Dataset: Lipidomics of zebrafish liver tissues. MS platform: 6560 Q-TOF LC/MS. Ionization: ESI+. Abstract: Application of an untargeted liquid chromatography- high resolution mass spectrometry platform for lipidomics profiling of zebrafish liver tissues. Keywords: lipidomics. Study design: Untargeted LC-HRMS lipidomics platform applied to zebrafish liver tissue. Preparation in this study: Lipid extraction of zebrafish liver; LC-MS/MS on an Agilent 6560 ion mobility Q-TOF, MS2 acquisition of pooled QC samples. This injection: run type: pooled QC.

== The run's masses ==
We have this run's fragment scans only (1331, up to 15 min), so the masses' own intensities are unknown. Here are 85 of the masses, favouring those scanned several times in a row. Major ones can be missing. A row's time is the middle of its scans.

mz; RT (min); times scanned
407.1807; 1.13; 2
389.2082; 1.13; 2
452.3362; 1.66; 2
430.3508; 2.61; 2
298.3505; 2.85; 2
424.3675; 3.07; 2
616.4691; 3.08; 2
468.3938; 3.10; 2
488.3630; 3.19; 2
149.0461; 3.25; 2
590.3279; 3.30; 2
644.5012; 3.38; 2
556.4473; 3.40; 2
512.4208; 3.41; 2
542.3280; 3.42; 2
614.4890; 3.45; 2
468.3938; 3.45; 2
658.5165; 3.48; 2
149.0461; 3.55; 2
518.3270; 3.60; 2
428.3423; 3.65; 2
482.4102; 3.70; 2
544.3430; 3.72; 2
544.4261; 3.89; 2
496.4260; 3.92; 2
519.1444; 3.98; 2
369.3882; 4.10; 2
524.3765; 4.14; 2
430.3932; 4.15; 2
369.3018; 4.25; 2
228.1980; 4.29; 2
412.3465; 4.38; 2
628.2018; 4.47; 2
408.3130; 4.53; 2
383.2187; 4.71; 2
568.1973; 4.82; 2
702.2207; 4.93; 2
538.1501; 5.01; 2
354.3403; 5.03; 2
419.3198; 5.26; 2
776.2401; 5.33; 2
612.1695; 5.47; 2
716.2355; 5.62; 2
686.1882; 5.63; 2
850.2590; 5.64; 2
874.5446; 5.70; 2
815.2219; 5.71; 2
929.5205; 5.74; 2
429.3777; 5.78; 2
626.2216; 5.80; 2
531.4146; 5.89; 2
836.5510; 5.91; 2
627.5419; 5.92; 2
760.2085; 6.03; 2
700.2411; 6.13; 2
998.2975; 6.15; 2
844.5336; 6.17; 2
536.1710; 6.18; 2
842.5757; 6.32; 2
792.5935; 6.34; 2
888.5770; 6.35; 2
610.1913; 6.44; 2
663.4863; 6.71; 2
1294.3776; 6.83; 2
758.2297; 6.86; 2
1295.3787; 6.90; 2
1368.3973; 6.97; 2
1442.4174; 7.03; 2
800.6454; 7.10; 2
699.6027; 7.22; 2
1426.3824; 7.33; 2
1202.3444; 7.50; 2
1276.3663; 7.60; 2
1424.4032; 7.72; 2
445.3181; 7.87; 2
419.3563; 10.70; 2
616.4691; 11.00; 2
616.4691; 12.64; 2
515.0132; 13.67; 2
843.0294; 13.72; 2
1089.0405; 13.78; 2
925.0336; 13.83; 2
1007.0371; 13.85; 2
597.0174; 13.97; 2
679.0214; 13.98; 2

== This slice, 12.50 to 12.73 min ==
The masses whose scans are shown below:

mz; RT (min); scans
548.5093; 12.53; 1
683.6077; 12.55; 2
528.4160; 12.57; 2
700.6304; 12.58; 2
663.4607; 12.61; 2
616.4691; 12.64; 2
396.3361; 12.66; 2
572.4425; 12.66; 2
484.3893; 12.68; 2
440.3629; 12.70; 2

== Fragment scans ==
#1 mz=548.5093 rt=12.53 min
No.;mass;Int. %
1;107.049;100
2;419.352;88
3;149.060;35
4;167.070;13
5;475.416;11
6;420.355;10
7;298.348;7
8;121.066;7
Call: Likely Irganox 1076, CCCCCCCCCCCCCCCCCCOC(=O)CCc1cc(C(C)(C)C)c(O)c(C(C)(C)C)c1 or a close isomer (C35H62O3, [M+NH4]+). Likely class: Fatty Acyls.
Assigned peaks:
- 475.416 = C31H55O3+ (loss of C4H11N)
- 419.352 = C27H47O3+ (loss of C8H19N)
- 298.348 = C20H44N+
- 167.070 = C9H11O3+
- 149.060 = C9H9O2+
- 121.066 = C8H9O+
- 107.049 = C7H7O+

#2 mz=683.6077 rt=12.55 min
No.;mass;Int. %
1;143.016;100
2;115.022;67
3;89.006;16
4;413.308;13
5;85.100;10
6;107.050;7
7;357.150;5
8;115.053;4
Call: C42H83O4S+; most likely C42H82O4S as [M+H]+. No structure assigned.
Assigned peaks:
- 413.308 = C24H45O3S+
- 143.016 = C6H7O2S+
- 115.053 = C9H7+
- 107.050 = C7H7O+
- 89.006 = C3H5OS+
Chance of each structure for C42H82O4S [M+H]+:
- octadecyl 3-(3-octadecoxy-3-oxopropyl)sulfanylpropanoate, CCCCCCCCCCCCCCCCCCOC(=O)CCSCCC(=O)OCCCCCCCCCCCCCCCCCC, p=45%
- CC(C)CCCCCCCCCCCCCCCOC(=O)CCSCCC(=O)OCCCCCCCCCCCCCCCC(C)C, p=4%
- other, p=51%

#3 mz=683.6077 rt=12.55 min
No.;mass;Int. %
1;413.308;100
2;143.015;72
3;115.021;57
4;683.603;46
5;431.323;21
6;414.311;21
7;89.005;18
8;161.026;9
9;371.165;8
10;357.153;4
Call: Tentatively octadecyl 3-(3-octadecoxy-3-oxopropyl)sulfanylpropanoate, CCCCCCCCCCCCCCCCCCOC(=O)CCSCCC(=O)OCCCCCCCCCCCCCCCCCC or a related isomer (C42H82O4S, [M+H]+).
Assigned peaks:
- 683.603 = C42H83O4S+ (precursor)
- 413.308 = C24H45O3S+
- 161.026 = C6H9O3S+
- 115.021 = C5H7OS+
- 89.005 = C3H5OS+

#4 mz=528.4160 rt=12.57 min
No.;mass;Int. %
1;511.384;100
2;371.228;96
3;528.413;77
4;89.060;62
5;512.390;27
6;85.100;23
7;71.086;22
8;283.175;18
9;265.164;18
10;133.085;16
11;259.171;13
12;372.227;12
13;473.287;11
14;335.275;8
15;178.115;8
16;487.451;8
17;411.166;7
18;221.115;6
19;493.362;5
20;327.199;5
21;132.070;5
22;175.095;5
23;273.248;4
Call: Tentatively CCCCCCCCCCOCCOCCOCCOCCOCCOCCOCCOCCO or a related isomer (C26H54O9, [M+NH4]+). Likely class: Organooxygen compounds.
Assigned peaks:
- 528.413 = C26H58NO9+ (precursor)
- 511.384 = C26H55O9+ (loss of NH3)
- 371.228 = C16H35O9+ (loss of C10H23N)
- 327.199 = C14H31O8+
- 283.175 = C12H27O7+
- 265.164 = C12H25O6+
- 259.171 = C17H23O2+
- 133.085 = C6H13O3+
- 89.060 = C4H9O2+
- 71.086 = C5H11+

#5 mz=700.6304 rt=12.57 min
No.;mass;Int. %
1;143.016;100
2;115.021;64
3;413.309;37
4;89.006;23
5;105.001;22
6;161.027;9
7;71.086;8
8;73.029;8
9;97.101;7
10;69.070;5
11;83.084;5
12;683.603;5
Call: Tentative composition C42H86NO4S+.
Assigned peaks:
- 683.603 = C42H83O4S+ (loss of NH3)
- 161.027 = C6H9O3S+
- 143.016 = C6H7O2S+
- 115.021 = C5H7OS+
- 105.001 = C3H5O2S+
- 97.101 = C7H13+
- 89.006 = C3H5OS+
- 73.029 = C3H5O2+
- 71.086 = C5H11+
- 69.070 = C5H9+

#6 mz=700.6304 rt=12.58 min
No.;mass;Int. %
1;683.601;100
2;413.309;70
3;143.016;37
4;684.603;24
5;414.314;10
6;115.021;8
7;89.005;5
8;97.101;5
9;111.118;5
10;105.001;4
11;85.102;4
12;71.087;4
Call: Tentative composition C42H86NO4S+.
Assigned peaks:
- 683.601 = C42H83O4S+ (loss of NH3)
- 143.016 = C6H7O2S+
- 115.021 = C5H7OS+
- 111.118 = C8H15+
- 105.001 = C3H5O2S+
- 97.101 = C7H13+
- 89.005 = C3H5OS+
- 85.102 = C6H13+
Chance of each structure for C42H82O4S [M+NH4]+:
- octadecyl 3-(3-octadecoxy-3-oxopropyl)sulfanylpropanoate, CCCCCCCCCCCCCCCCCCOC(=O)CCSCCC(=O)OCCCCCCCCCCCCCCCCCC, p=44%
- other, p=56%

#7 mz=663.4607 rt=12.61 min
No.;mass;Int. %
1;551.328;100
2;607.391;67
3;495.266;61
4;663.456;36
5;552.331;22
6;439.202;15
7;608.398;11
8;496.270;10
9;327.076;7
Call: [M+H]+ of C42H63O4P, probably Tris(2,4-di-tert-butylphenyl)phosphate, CC(C)(C)c1ccc(OP(=O)(Oc2ccc(C(C)(C)C)cc2C(C)(C)C)Oc2ccc(C(C)(C)C)cc2C(C)(C)C)c(C(C)(C)C)c1. Likely class: Organic phosphoric acids and derivatives.
Assigned peaks:
- 663.456 = C42H64O4P+ (precursor)
- 608.398 = C38H57O4P+•
- 607.391 = C38H56O4P+ (loss of C4H8)
- 551.328 = C34H48O4P+ (loss of C8H16)
- 495.266 = C30H40O4P+ (loss of C12H24)
- 439.202 = C26H32O4P+
- 327.076 = C18H16O4P+
Chance of each structure for C42H63O4P [M+H]+:
- Tris(2,4-di-tert-butylphenyl)phosphate, CC(C)(C)c1ccc(OP(=O)(Oc2ccc(C(C)(C)C)cc2C(C)(C)C)Oc2ccc(C(C)(C)C)cc2C(C)(C)C)c(C(C)(C)C)c1, p=82%
- other, p=18%

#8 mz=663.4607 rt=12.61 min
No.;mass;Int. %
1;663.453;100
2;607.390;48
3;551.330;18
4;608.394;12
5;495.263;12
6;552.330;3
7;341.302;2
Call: [M+H]+ of C42H63O4P, probably Tris(2,4-di-tert-butylphenyl)phosphate, CC(C)(C)c1ccc(OP(=O)(Oc2ccc(C(C)(C)C)cc2C(C)(C)C)Oc2ccc(C(C)(C)C)cc2C(C)(C)C)c(C(C)(C)C)c1. Likely class: Organic phosphoric acids and derivatives.
Assigned peaks:
- 663.453 = C42H64O4P+ (precursor)
- 607.390 = C38H56O4P+ (loss of C4H8)
- 551.330 = C34H48O4P+ (loss of C8H16)
- 495.263 = C30H40O4P+ (loss of C12H24)
Chance of each structure for C42H63O4P [M+H]+:
- Tris(2,4-di-tert-butylphenyl)phosphate, CC(C)(C)c1ccc(OP(=O)(Oc2ccc(C(C)(C)C)cc2C(C)(C)C)Oc2ccc(C(C)(C)C)cc2C(C)(C)C)c(C(C)(C)C)c1, p=87%
- other, p=13%

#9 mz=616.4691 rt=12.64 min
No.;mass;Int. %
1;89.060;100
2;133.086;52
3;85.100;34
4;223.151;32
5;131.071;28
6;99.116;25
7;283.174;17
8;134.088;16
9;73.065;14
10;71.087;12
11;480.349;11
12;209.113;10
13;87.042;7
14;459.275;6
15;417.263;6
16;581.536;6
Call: Tentatively CCCCCCCCCCOCCOCCOCCOCCOCCOCCOCCOCCOCCOCCO or a related isomer (C30H62O11, [M+NH4]+).
Assigned peaks:
- 283.174 = C12H27O7+
- 133.086 = C6H13O3+
- 131.071 = C6H11O3+
- 89.060 = C4H9O2+
- 73.065 = C4H9O+

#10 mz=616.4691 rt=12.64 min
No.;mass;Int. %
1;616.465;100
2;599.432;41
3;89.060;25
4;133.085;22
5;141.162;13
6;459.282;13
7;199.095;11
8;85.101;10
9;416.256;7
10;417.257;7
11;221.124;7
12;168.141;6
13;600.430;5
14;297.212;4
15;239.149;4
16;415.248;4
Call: C30H66NO11+; most likely C30H62O11 as [M+NH4]+. No structure assigned.
Assigned peaks:
- 616.465 = C30H66NO11+ (precursor)
- 600.430 = C29H62NO11+ (loss of CH4)
- 599.432 = C30H63O11+ (loss of NH3)
- 459.282 = C20H43O11+ (loss of C10H23N)
- 239.149 = C10H23O6+
- 199.095 = C10H15O4+
- 133.085 = C6H13O3+
- 89.060 = C4H9O2+
- 85.101 = C6H13+
Chance of each structure for C30H62O11 [M+NH4]+:
- CCCCCCCCCCOCCOCCOCCOCCOCCOCCOCCOCCOCCOCCO, p=29%
- other, p=71%

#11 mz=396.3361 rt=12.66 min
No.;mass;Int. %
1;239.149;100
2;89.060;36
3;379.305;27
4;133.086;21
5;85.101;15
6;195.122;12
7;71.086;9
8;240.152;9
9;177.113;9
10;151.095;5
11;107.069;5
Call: C20H46NO6+; most likely C20H42O6 as [M+NH4]+. No structure assigned. Likely class: Organooxygen compounds.
Assigned peaks:
- 379.305 = C20H43O6+ (loss of NH3)
- 239.149 = C10H23O6+ (loss of C10H23N)
- 195.122 = C8H19O5+
- 177.113 = C8H17O4+
- 151.095 = C6H15O4+
- 133.086 = C6H13O3+
- 89.060 = C4H9O2+
- 85.101 = C6H13+
- 71.086 = C5H11+
Chance of each structure for C20H42O6 [M+NH4]+:
- 2-[2-[2-[2-(2-decoxyethoxy)ethoxy]ethoxy]ethoxy]ethanol, CCCCCCCCCCOCCOCCOCCOCCOCCO, p=55%
- CCCCC(C)CCCCOCCOCCOCCOCCOCCO, p=6%
- CCCCCC(CCC)COCCOCCOCCOCCOCCO, p=4%
- other, p=35%

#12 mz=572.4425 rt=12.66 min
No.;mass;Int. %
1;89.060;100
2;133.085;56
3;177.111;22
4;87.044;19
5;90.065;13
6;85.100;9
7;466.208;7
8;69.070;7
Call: C28H62NO10+; most likely C28H58O10 as [M+NH4]+. No structure assigned. Likely class: Organooxygen compounds.
Assigned peaks:
- 177.111 = C8H17O4+
- 133.085 = C6H13O3+
- 89.060 = C4H9O2+
- 87.044 = C4H7O2+
- 69.070 = C5H9+
Chance of each structure for C28H58O10 [M+NH4]+:
- CCCCCCCCCCOCCOCCOCCOCCOCCOCCOCCOCCOCCO, p=7%
- CCCCCCC(CCC)OCCOCCOCCOCCOCCOCCOCCOCCOCCO, p=5%
- CCCCCCCCC(C)OCCOCCOCCOCCOCCOCCOCCOCCOCCO (in silico), p=4%
- other, p=84%

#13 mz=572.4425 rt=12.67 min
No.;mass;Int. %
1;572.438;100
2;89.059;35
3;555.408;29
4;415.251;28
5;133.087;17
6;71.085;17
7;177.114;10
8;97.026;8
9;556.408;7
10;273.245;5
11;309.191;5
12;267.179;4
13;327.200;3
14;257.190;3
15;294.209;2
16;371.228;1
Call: Composition C28H62NO10+; not identified further.
Assigned peaks:
- 572.438 = C28H62NO10+ (precursor)
- 556.408 = C27H58NO10+ (loss of CH4)
- 555.408 = C28H59O10+ (loss of NH3)
- 415.251 = C18H39O10+ (loss of C10H23N)
- 371.228 = C16H35O9+
- 327.200 = C14H31O8+
- 309.191 = C14H29O7+
- 273.245 = C19H31N+•
- 267.179 = C12H27O6+
- 257.190 = C18H25O+
- 177.114 = C11H15NO+•
- 133.087 = C6H13O3+
- 89.059 = C4H9O2+
- 71.085 = C5H11+

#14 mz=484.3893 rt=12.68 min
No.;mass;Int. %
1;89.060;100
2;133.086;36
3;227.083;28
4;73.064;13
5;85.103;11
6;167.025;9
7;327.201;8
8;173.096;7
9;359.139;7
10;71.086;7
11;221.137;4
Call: C24H54NO8+; most likely C24H50O8 as [M+NH4]+. No structure assigned. Likely class: Organooxygen compounds.
Assigned peaks:
- 327.201 = C14H31O8+ (loss of C10H23N)
- 221.137 = C10H21O5+
- 173.096 = C12H13O+
- 133.086 = C6H13O3+
- 89.060 = C4H9O2+
- 73.064 = C4H9O+
- 71.086 = C5H11+

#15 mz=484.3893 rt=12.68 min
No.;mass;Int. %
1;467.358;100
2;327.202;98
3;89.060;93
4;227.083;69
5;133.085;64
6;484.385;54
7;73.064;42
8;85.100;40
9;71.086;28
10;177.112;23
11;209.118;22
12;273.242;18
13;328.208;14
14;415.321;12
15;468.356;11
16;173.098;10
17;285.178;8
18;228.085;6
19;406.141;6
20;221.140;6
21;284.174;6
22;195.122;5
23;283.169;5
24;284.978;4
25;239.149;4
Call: Tentatively CCCCCCCCCCOCCOCCOCCOCCOCCOCCOCCO or a related isomer (C24H50O8, [M+NH4]+).
Assigned peaks:
- 484.385 = C24H54NO8+ (precursor)
- 467.358 = C24H51O8+ (loss of NH3)
- 327.202 = C14H31O8+ (loss of C10H23N)
- 239.149 = C10H23O6+
- 209.118 = C12H17O3+
- 195.122 = C8H19O5+
- 177.112 = C8H17O4+
- 133.085 = C6H13O3+
- 89.060 = C4H9O2+
- 85.100 = C6H13+
- 73.064 = C4H9O+
- 71.086 = C5H11+
Chance of each structure for C24H50O8 [M+NH4]+:
- CCCCCCCCCCOCCOCCOCCOCCOCCOCCOCCO, p=46%
- CCCCCC(CCC)COCCOCCOCCOCCOCCOCCOCCO, p=6%
- CC(C)CCCCCCCOCCOCCOCCOCCOCCOCCOCCO, p=3%
- other, p=45%

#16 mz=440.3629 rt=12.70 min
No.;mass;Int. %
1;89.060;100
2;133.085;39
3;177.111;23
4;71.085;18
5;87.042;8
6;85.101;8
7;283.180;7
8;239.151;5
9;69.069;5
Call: Tentatively CCCCCCCCCCOCCOCCOCCOCCOCCOCCO or a related isomer (C22H46O7, [M+NH4]+). Likely class: Organooxygen compounds.
Assigned peaks:
- 177.111 = C8H17O4+
- 133.085 = C6H13O3+
- 89.060 = C4H9O2+
- 85.101 = C6H13+
- 71.085 = C5H11+
- 69.069 = C5H9+

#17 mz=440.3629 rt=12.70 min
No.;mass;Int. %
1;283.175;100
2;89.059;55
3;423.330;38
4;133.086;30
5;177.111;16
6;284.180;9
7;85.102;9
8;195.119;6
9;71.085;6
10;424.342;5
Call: Tentatively CCCCCCCCCCOCCOCCOCCOCCOCCOCCO or a related isomer (C22H46O7, [M+NH4]+). Likely class: Organooxygen compounds.
Assigned peaks:
- 423.330 = C22H47O7+ (loss of NH3)
- 283.175 = C12H27O7+ (loss of C10H23N)
- 133.086 = C6H13O3+
- 89.059 = C4H9O2+
- 85.102 = C6H13+
- 71.085 = C5H11+
Chance of each structure for C22H46O7 [M+NH4]+:
- CCCCCCCCCCOCCOCCOCCOCCOCCOCCO, p=42%
- CCCCCCCCC(C)OCCOCCOCCOCCOCCOCCO (in silico), p=5%
- CCCCCC(CCC)COCCOCCOCCOCCOCCOCCO, p=5%
- other, p=48%

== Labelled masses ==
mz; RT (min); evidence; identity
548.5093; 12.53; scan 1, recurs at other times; likely Irganox 1076 or an isomer, C35H62O3 [M+NH4]+, usually a lab contaminant (perhaps background, or a peak's tail)
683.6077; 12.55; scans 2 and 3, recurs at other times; tentatively octadecyl 3-(3-octadecoxy-3-oxopropyl)sulfanylpropanoate or an isomer, C42H82O4S [M+H]+, usually a lab contaminant (perhaps background, or a peak's tail)
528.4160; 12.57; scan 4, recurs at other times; tentatively CCCCCCCCCCOCCOCCOCCOCCOCCOCCOCCOCCO or an isomer, C26H54O9 [M+NH4]+, usually a lab contaminant (perhaps background, or a peak's tail)
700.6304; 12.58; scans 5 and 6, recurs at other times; tentatively C42H86NO4S+ (perhaps background, or a peak's tail)
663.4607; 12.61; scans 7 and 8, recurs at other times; likely Tris(2,4-di-tert-butylphenyl)phosphate, C42H63O4P [M+H]+, usually a lab contaminant (perhaps background, or a peak's tail)
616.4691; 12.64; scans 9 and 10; tentatively CCCCCCCCCCOCCOCCOCCOCCOCCOCCOCCOCCOCCOCCO or an isomer, C30H62O11 [M+NH4]+, usually a lab contaminant
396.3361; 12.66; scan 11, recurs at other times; probably C20H42O6 [M+NH4]+ (perhaps background, or a peak's tail)
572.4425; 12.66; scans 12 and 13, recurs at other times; probably C28H58O10 [M+NH4]+ (perhaps background, or a peak's tail)
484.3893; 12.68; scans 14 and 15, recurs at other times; tentatively CCCCCCCCCCOCCOCCOCCOCCOCCOCCOCCO or an isomer, C24H50O8 [M+NH4]+, usually a lab contaminant (perhaps background, or a peak's tail)
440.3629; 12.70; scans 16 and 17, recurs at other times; tentatively CCCCCCCCCCOCCOCCOCCOCCOCCOCCO or an isomer, C22H46O7 [M+NH4]+, usually a lab contaminant (perhaps background, or a peak's tail)